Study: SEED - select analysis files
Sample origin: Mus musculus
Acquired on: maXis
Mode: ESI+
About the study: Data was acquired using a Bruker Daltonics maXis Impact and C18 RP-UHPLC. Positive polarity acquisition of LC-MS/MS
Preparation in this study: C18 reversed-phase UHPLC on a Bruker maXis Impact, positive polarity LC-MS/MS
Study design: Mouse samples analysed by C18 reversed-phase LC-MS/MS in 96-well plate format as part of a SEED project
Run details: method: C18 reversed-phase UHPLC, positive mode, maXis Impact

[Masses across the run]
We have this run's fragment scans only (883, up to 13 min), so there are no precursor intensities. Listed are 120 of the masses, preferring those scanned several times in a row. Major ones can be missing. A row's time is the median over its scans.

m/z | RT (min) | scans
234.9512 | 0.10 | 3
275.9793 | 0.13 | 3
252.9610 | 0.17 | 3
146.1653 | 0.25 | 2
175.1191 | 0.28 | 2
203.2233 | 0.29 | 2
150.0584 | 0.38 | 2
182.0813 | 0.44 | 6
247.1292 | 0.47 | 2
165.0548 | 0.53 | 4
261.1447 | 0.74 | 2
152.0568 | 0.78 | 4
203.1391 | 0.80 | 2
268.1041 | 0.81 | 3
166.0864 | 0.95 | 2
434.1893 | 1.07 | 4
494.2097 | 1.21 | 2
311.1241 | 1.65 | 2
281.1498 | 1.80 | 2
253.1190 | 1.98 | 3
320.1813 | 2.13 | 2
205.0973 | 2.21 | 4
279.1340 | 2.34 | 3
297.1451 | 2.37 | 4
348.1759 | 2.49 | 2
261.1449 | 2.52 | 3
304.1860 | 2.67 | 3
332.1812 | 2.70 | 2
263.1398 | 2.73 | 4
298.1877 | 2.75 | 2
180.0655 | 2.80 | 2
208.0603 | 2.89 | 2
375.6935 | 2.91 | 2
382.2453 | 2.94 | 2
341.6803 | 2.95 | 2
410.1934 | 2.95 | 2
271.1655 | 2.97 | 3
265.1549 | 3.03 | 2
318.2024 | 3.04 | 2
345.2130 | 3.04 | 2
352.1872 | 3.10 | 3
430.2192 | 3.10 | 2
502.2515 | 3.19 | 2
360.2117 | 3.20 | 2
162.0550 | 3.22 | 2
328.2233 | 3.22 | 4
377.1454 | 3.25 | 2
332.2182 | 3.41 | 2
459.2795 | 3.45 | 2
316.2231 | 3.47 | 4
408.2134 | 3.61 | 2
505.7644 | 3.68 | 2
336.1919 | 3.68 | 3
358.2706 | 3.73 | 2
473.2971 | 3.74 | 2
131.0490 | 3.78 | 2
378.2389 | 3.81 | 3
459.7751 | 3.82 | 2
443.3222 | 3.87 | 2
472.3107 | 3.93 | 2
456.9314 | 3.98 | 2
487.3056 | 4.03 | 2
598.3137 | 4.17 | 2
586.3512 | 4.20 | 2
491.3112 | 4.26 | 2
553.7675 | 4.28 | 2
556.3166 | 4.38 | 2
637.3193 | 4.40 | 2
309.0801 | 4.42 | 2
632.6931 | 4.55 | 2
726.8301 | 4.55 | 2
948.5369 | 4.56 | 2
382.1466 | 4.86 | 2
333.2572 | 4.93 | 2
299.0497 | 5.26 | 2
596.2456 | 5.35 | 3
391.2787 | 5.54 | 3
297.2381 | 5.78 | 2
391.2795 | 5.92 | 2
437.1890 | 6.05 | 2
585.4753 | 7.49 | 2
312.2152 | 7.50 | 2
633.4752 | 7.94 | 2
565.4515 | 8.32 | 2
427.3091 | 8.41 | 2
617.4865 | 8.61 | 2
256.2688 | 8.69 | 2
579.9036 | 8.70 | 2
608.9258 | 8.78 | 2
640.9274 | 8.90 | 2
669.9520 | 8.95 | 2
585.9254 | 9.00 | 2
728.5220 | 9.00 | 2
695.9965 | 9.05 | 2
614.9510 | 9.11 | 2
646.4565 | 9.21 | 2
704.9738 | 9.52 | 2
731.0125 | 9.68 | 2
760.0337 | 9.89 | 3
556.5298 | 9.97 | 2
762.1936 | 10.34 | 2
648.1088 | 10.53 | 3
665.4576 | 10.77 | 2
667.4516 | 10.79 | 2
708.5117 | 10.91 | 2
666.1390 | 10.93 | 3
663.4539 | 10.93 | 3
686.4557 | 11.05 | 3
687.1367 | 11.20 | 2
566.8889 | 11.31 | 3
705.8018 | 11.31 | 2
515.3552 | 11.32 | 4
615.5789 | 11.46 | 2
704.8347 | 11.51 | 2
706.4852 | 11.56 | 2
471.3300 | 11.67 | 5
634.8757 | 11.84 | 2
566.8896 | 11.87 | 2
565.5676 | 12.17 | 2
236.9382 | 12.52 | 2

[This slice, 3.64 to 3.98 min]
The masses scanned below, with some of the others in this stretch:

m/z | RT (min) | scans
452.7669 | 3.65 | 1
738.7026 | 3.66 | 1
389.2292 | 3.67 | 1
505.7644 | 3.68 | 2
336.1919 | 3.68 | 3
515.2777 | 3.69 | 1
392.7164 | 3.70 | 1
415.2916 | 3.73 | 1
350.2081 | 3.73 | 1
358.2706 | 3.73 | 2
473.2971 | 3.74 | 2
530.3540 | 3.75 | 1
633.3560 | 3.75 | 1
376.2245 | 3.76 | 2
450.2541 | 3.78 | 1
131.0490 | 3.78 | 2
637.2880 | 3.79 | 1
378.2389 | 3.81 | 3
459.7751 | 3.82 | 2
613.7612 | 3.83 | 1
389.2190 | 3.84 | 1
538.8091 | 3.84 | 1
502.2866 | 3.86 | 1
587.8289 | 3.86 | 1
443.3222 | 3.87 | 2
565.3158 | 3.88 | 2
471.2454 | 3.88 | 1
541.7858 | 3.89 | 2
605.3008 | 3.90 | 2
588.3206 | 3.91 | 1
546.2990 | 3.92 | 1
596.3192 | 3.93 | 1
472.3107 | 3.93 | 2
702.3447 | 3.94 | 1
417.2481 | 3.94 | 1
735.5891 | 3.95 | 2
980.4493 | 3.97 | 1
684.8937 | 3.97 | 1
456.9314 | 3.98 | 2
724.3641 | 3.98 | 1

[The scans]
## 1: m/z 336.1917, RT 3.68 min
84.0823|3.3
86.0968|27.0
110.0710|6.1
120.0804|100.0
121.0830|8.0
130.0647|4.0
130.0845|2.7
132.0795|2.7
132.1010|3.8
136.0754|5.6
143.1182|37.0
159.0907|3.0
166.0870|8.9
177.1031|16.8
Tentatively Gly-Leu-Phe, CC(C)CC(NC(=O)CN)C(=O)NC(Cc1ccccc1)C(=O)O or a related isomer (C17H25N3O4, [M+H]+). (p = 0.51).
Annotated peaks:
- 86.0968 C5H12N+
- 110.0710 C5H8N3+
- 130.0647 C9H8N+
- 136.0754 C8H10NO+
- 143.1182 C7H15N2O+ (C10H11NO3 lost)
- 166.0870 C9H12NO2+ (C8H14N2O2 lost)
- 177.1031 C10H13N2O+ (C7H13NO3 lost)
Candidates for C17H25N3O4 [M+H]+, with the chance of each:
- Gly-Leu-Phe, CC(C)CC(NC(=O)CN)C(=O)NC(Cc1ccccc1)C(=O)O, p=0.29
- Gly-Phe-Leu, CC(C)CC(NC(=O)C(Cc1ccccc1)NC(=O)CN)C(=O)O, p=0.05
- Gly-Phe-Ile, CCC(C)C(NC(=O)C(Cc1ccccc1)NC(=O)CN)C(=O)O, p=0.05
- Gly-Ile-Phe, CCC(C)C(NC(=O)CN)C(=O)NC(Cc1ccccc1)C(=O)O, p=0.05
- something else, p=0.56

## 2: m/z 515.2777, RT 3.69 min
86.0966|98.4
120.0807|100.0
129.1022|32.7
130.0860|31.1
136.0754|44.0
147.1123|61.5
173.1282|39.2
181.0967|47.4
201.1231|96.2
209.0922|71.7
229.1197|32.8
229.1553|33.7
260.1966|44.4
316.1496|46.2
Low-mass fragments fit 147.1123 C6H15N2O2+, 129.1022 C6H13N2O+, 86.0966 C5H12N+. No confident formula. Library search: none.

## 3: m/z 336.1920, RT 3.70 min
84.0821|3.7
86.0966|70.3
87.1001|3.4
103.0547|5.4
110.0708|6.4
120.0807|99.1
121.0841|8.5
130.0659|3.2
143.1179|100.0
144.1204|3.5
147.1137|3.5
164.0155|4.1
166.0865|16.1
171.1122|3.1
Tentatively Gly-Leu-Phe, CC(C)CC(NC(=O)CN)C(=O)NC(Cc1ccccc1)C(=O)O or a related isomer (C17H25N3O4, [M+H]+). (p = 0.51).
Annotated peaks:
- 86.0966 C5H12N+
- 103.0547 C8H7+
- 110.0708 C5H8N3+
- 143.1179 C7H15N2O+ (C10H11NO3 lost)
- 166.0865 C9H12NO2+ (C8H14N2O2 lost)
Candidates for C17H25N3O4 [M+H]+, with the chance of each:
- Gly-Leu-Phe, CC(C)CC(NC(=O)CN)C(=O)NC(Cc1ccccc1)C(=O)O, p=0.29
- Gly-Phe-Leu, CC(C)CC(NC(=O)C(Cc1ccccc1)NC(=O)CN)C(=O)O, p=0.05
- Gly-Phe-Ile, CCC(C)C(NC(=O)C(Cc1ccccc1)NC(=O)CN)C(=O)O, p=0.05
- Gly-Ile-Phe, CCC(C)C(NC(=O)CN)C(=O)NC(Cc1ccccc1)C(=O)O, p=0.05
- something else, p=0.56

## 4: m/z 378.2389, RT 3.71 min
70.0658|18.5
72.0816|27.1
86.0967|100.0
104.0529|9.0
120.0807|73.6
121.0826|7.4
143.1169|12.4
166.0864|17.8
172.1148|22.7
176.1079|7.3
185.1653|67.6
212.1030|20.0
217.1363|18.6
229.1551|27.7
Ion C20H32N3O4+, likely [M+H]+ of C20H31N3O4; structure open. (p = 0.94).
Annotated peaks:
- 70.0658 C4H8N+
- 72.0816 C4H10N+
- 86.0967 C5H12N+
- 143.1169 C7H15N2O+
- 166.0864 C9H12NO2+
- 185.1653 C10H21N2O+ (C10H11NO3 lost)
- 212.1030 C9H14N3O3+ (C11H18O lost)
- 229.1551 C11H21N2O3+ (C9H11NO lost)
Candidates for C20H31N3O4 [M+H]+, with the chance of each:
- Val-Leu-Phe, CC(C)CC(NC(=O)C(N)C(C)C)C(=O)NC(Cc1ccccc1)C(=O)O, p=0.19
- Val-Ile-Phe, CCC(C)C(NC(=O)C(N)C(C)C)C(=O)NC(Cc1ccccc1)C(=O)O, p=0.08
- something else, p=0.73

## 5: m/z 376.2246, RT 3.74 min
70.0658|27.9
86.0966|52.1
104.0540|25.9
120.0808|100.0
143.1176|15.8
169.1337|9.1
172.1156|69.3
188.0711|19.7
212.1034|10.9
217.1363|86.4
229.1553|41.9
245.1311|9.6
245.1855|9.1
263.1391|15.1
Low-mass fragments fit 169.1337 C9H17N2O+, 143.1176 C7H15N2O+, 86.0966 C5H12N+, 70.0658 C4H8N+. No confident formula. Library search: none.

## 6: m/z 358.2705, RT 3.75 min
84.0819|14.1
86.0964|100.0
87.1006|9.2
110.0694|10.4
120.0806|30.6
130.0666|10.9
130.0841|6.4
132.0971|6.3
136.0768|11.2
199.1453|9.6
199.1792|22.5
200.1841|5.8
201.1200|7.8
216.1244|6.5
Ion C18H36N3O4+, likely [M+H]+ of C18H35N3O4; structure open. This scan alone may not settle the call. (p = 0.92).
Annotated peaks:
- 86.0964 C5H12N+
Candidates for C18H35N3O4 [M+H]+, with the chance of each:
- Leu-leu-leu, CC(C)CC(N)C(=O)NC(CC(C)C)C(=O)NC(CC(C)C)C(=O)O, p=0.13
- Ile-Ile-Ile, CCC(C)C(N)C(=O)NC(C(=O)NC(C(=O)O)C(C)CC)C(C)CC, p=0.03
- something else, p=0.84

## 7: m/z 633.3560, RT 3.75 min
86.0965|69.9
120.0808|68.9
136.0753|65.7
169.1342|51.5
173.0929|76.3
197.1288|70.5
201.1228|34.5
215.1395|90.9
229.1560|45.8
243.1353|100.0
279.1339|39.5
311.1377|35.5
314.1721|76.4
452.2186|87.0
Low-mass fragments fit 169.1342 C9H17N2O+, 86.0965 C5H12N+. No confident formula. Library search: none.

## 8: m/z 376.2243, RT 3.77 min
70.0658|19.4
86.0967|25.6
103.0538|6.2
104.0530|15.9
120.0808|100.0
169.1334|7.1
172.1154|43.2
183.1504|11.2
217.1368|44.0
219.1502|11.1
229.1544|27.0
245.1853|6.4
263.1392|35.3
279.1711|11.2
Low-mass fragments fit 169.1334 C9H17N2O+, 103.0538 C8H7+, 86.0967 C5H12N+, 70.0658 C4H8N+. No confident formula. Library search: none.

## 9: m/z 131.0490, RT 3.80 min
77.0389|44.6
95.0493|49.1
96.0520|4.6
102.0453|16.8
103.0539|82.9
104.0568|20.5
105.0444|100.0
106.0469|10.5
Tentative composition C9H7O+. May be an in-source fragment.

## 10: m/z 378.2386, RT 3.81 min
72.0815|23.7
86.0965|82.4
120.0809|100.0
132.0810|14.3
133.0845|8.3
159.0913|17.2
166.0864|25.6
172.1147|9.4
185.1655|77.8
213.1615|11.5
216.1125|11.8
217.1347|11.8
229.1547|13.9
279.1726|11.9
Ion C20H32N3O4+, likely [M+H]+ of C20H31N3O4; structure open. (p = 0.95).
Annotated peaks:
- 72.0815 C4H10N+
- 86.0965 C5H12N+
- 132.0810 C9H10N+
- 159.0913 C10H11N2+
- 166.0864 C9H12NO2+
- 185.1655 C10H21N2O+ (C10H11NO3 lost)
- 216.1125 C12H14N3O+ (C8H18O3 lost)
- 229.1547 C11H21N2O3+ (C9H11NO lost)
- 279.1726 C18H21N3+•
Candidates for C20H31N3O4 [M+H]+, with the chance of each:
- Val-Leu-Phe, CC(C)CC(NC(=O)C(N)C(C)C)C(=O)NC(Cc1ccccc1)C(=O)O, p=0.19
- Val-Ile-Phe, CCC(C)C(NC(=O)C(N)C(C)C)C(=O)NC(Cc1ccccc1)C(=O)O, p=0.08
- something else, p=0.73

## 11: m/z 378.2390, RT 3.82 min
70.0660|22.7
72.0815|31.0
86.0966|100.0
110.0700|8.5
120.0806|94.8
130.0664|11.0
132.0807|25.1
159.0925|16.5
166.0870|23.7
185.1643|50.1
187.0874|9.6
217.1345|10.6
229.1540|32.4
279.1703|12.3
Ion C20H32N3O4+, likely [M+H]+ of C20H31N3O4; structure open. (p = 0.94).
Annotated peaks:
- 70.0660 C4H8N+
- 72.0815 C4H10N+
- 86.0966 C5H12N+
- 132.0807 C9H10N+
- 159.0925 C10H11N2+
- 166.0870 C9H12NO2+
- 185.1643 C10H21N2O+ (C10H11NO3 lost)
- 187.0874 C11H11N2O+ (C9H21NO3 lost)
- 229.1540 C11H21N2O3+ (C9H11NO lost)
- 279.1703 C15H23N2O3+ (C5H9NO lost)
Candidates for C20H31N3O4 [M+H]+, with the chance of each:
- Val-Leu-Phe, CC(C)CC(NC(=O)C(N)C(C)C)C(=O)NC(Cc1ccccc1)C(=O)O, p=0.19
- Val-Ile-Phe, CCC(C)C(NC(=O)C(N)C(C)C)C(=O)NC(Cc1ccccc1)C(=O)O, p=0.08
- something else, p=0.73

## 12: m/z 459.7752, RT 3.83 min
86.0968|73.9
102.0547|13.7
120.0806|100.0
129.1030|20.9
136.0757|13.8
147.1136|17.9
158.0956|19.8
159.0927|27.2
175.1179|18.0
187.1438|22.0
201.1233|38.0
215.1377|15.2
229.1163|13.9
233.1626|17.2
Low-mass fragments fit 158.0956 C11H12N+, 136.0757 C8H10NO+, 102.0547 C4H8NO2+, 86.0968 C5H12N+. No confident formula. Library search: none.

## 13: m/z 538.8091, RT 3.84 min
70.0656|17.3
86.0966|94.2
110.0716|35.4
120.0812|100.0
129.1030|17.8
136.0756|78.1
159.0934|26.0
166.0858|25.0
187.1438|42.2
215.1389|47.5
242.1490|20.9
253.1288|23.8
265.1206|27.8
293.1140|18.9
Low-mass fragments fit 136.0756 C8H10NO+, 86.0966 C5H12N+, 70.0656 C4H8N+. No confident formula. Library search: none.

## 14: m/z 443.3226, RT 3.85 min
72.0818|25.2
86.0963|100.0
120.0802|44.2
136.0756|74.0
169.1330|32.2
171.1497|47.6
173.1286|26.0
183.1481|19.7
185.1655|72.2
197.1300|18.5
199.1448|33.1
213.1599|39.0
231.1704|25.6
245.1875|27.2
Tentative composition C22H43N4O5+. (p = 0.69).
Annotated peaks:
- 86.0963 C5H12N+
- 136.0756 C8H10NO+
- 169.1330 C9H17N2O+
- 171.1497 C9H19N2O+
- 173.1286 C8H17N2O2+
- 185.1655 C10H21N2O+
- 199.1448 C10H19N2O2+
- 213.1599 C11H21N2O2+
- 231.1704 C11H23N2O3+

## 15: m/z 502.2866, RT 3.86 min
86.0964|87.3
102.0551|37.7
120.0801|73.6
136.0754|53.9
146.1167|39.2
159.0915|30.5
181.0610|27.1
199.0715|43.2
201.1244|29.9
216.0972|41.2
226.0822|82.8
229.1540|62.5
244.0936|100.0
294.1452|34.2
Ion C22H40N5O8+, likely [M+H]+ of C22H39N5O8; structure open. (p = 0.95).
Annotated peaks:
- 86.0964 C5H12N+
- 102.0551 C4H8NO2+
- 136.0754 C8H10NO+
- 146.1167 C7H16NO2+
- 159.0915 C10H11N2+
- 181.0610 C8H9N2O3+
- 199.0715 C8H11N2O4+
- 216.0972 C8H14N3O4+
- 226.0822 C9H12N3O4+
- 229.1540 C11H21N2O3+
- 244.0936 C9H14N3O5+
- 294.1452 C14H20N3O4+

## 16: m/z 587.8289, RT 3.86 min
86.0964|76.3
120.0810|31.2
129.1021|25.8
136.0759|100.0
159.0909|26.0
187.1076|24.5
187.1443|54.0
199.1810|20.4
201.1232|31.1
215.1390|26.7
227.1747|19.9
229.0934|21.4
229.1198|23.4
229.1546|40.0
Low-mass fragments fit 159.0909 C10H11N2+, 136.0759 C8H10NO+, 129.1021 C6H13N2O+, 86.0964 C5H12N+. No confident formula. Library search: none.

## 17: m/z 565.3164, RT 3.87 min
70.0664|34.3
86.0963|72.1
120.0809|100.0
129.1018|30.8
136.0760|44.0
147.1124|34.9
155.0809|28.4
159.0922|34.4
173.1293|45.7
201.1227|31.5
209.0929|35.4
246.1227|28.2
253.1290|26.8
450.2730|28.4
Low-mass fragments fit 159.0922 C10H11N2+, 147.1124 C6H15N2O2+, 136.0760 C8H10NO+, 86.0963 C5H12N+. No confident formula. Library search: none.

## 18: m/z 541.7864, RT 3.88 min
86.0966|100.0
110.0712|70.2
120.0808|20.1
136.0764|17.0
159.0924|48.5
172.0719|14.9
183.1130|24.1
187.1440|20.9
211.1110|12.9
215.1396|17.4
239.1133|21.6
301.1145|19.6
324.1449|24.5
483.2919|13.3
Low-mass fragments fit 136.0764 C8H10NO+, 110.0712 C5H8N3+, 86.0966 C5H12N+. No confident formula. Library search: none.

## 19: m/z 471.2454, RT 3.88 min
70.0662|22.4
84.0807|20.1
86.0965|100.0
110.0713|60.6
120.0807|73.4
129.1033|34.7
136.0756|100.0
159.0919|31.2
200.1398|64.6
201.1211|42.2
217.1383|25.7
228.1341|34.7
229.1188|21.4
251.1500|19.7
Tentative composition C21H35N4O8+. This spectrum alone may not be enough to confirm it. (p = 0.62).
Annotated peaks:
- 84.0807 C5H10N+
- 86.0965 C5H12N+
- 110.0713 C5H8N3+
- 136.0756 C8H10NO+
- 159.0919 C10H11N2+
- 200.1398 C9H18N3O2+
- 228.1341 C10H18N3O3+
- 229.1188 C10H17N2O4+

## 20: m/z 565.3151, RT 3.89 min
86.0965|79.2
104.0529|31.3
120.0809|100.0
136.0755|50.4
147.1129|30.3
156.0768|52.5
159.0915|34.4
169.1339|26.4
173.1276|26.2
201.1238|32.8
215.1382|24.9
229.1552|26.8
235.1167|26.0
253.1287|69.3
Tentative composition C26H49N2O9S+. This spectrum alone may not be enough to confirm it. (p = 0.53).
Annotated peaks:
- 86.0965 C5H12N+
- 104.0529 C4H10NS+
- 136.0755 C8H10NO+
- 147.1129 C6H15N2O2+
- 159.0915 C10H11N2+
- 169.1339 C9H17N2O+
- 173.1276 C8H17N2O2+
- 201.1238 C9H17N2O3+
- 215.1382 C10H19N2O3+
- 229.1552 C11H21N2O3+
- 235.1167 C10H19O6+
- 253.1287 C10H21O7+

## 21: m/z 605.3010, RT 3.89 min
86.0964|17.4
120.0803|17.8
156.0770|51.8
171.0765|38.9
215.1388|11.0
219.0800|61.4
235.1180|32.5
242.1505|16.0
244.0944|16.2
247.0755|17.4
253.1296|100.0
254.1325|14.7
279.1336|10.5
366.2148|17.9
Low-mass fragments fit 171.0765 C7H11N2O3+, 86.0964 C5H12N+. No confident formula. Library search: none.

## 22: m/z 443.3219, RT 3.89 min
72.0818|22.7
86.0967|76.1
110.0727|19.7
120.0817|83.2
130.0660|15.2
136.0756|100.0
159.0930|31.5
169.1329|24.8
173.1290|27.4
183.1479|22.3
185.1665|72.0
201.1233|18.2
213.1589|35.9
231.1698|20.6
Tentative composition C22H43N4O5+. (p = 0.69).
Annotated peaks:
- 86.0967 C5H12N+
- 130.0660 C9H8N+
- 136.0756 C8H10NO+
- 169.1329 C9H17N2O+
- 173.1290 C8H17N2O2+
- 201.1233 C9H17N2O3+
- 213.1589 C11H21N2O2+
- 231.1698 C11H23N2O3+

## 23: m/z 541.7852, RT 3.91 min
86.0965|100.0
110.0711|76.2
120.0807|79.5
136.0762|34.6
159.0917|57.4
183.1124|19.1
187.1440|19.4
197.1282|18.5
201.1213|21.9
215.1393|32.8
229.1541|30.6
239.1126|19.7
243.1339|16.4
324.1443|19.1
Low-mass fragments fit 159.0917 C10H11N2+, 136.0762 C8H10NO+, 110.0711 C5H8N3+, 86.0965 C5H12N+. No confident formula. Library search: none.

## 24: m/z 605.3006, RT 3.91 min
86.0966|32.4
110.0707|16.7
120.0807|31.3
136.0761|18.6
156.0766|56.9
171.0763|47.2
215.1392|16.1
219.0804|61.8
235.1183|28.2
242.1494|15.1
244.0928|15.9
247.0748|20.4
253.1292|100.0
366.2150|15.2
Low-mass fragments fit 171.0763 C7H11N2O3+, 156.0766 C6H10N3O2+, 136.0761 C8H10NO+, 110.0707 C5H8N3+, 86.0966 C5H12N+. No confident formula. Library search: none.

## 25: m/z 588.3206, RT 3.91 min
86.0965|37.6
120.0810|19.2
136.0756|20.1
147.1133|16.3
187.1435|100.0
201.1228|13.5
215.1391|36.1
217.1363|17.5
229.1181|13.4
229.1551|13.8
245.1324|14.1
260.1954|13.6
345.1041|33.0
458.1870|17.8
Low-mass fragments fit 136.0756 C8H10NO+, 86.0965 C5H12N+. No confident formula. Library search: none.

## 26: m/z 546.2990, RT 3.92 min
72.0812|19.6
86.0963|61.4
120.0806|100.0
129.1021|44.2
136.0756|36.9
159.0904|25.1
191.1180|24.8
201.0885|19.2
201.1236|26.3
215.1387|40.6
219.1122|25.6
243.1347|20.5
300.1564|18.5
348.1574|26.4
Low-mass fragments fit 136.0756 C8H10NO+, 129.1021 C6H13N2O+, 86.0963 C5H12N+, 72.0812 C4H10N+. No confident formula. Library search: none.

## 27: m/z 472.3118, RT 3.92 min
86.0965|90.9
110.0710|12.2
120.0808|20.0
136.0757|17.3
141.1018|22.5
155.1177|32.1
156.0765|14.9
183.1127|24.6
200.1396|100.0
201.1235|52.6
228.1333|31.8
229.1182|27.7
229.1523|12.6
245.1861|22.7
Ion C22H42N5O6+, likely [M+H]+ of C22H41N5O6; structure open. (p = 0.77).
Annotated peaks:
- 86.0965 C5H12N+
- 110.0710 C5H8N3+
- 136.0757 C8H10NO+
- 141.1018 C7H13N2O+
- 155.1177 C8H15N2O+
- 156.0765 C6H10N3O2+
- 183.1127 C9H15N2O2+
- 200.1396 C9H18N3O2+
- 201.1235 C9H17N2O3+
- 228.1333 C10H18N3O3+
- 229.1182 C10H17N2O4+
- 245.1861 C12H25N2O3+

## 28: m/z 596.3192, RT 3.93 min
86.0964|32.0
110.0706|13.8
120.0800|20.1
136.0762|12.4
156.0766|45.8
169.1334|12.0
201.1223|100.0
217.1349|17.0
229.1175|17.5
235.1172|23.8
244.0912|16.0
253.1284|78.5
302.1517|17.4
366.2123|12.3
Low-mass fragments fit 169.1334 C9H17N2O+, 156.0766 C6H10N3O2+, 136.0762 C8H10NO+, 110.0706 C5H8N3+, 86.0964 C5H12N+. No confident formula. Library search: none.

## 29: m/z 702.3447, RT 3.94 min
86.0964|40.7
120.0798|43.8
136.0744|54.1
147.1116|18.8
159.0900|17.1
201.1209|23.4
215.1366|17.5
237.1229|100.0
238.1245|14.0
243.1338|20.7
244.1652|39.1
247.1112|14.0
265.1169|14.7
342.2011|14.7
Low-mass fragments fit 86.0964 C5H12N+. No confident formula. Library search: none.

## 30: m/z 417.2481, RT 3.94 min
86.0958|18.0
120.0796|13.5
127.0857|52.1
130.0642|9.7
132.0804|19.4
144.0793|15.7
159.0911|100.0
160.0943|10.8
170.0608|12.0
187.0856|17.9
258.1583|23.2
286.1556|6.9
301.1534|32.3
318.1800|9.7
Ion C22H33N4O4+, likely [M+H]+ of C22H32N4O4; structure open. (p = 0.99).
Annotated peaks:
- 86.0958 C5H12N+
- 127.0857 C6H11N2O+
- 130.0642 C9H8N+
- 132.0804 C9H10N+
- 159.0911 C10H11N2+
- 170.0608 C11H8NO+
- 187.0856 C11H11N2O+
- 286.1556 C16H20N3O2+ (C6H13NO2 lost)
- 301.1534 C17H21N2O3+ (C5H12N2O lost)
- 318.1800 C17H24N3O3+ (C5H9NO lost)
Candidates for C22H32N4O4 [M+H]+, with the chance of each:
- CC(C)CC(NC(=O)C(Cc1c[nH]c2ccccc12)NC(=O)C(N)C(C)C)C(=O)O, p=0.08
- CCC(C)C(NC(=O)C(Cc1c[nH]c2ccccc12)NC(=O)C(N)C(C)C)C(=O)O, p=0.05
- something else, p=0.87

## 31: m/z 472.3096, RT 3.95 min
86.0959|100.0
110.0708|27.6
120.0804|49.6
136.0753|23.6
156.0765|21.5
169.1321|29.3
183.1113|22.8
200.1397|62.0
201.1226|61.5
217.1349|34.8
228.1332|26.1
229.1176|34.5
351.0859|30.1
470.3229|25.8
Low-mass fragments fit 156.0765 C6H10N3O2+, 110.0708 C5H8N3+, 86.0959 C5H12N+. No confident formula. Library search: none.

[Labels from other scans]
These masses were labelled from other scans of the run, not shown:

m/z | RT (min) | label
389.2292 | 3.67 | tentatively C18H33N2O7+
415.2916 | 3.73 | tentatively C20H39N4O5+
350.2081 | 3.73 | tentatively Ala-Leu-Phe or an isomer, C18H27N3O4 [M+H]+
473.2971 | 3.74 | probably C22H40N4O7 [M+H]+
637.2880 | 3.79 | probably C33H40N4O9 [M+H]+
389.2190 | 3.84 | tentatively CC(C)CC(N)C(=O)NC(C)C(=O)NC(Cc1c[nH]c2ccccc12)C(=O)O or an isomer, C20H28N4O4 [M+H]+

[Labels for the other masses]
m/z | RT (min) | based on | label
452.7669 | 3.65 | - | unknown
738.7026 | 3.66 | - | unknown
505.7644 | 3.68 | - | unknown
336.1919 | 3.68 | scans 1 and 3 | tentatively Gly-Leu-Phe or an isomer, C17H25N3O4 [M+H]+
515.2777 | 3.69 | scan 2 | unknown
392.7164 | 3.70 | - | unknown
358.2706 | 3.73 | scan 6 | probably C18H35N3O4 [M+H]+
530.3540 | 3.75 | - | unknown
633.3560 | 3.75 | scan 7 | unknown
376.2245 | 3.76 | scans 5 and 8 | unknown
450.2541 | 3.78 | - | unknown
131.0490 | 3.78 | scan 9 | tentatively C9H7O+
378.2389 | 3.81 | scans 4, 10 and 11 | probably C20H31N3O4 [M+H]+
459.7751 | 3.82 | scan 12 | unknown
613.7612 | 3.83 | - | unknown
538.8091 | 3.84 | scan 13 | unknown
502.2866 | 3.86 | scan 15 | probably C22H39N5O8 [M+H]+
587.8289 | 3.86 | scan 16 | unknown
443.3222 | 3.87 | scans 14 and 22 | tentatively C22H43N4O5+
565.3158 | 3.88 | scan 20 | tentatively C26H49N2O9S+
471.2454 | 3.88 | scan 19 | tentatively C21H35N4O8+
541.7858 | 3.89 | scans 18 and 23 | unknown
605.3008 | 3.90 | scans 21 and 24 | unknown
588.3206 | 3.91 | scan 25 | unknown
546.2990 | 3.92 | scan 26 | unknown
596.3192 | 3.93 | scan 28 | unknown
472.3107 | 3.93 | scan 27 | probably C22H41N5O6 [M+H]+
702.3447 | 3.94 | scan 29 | unknown
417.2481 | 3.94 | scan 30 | probably C22H32N4O4 [M+H]+
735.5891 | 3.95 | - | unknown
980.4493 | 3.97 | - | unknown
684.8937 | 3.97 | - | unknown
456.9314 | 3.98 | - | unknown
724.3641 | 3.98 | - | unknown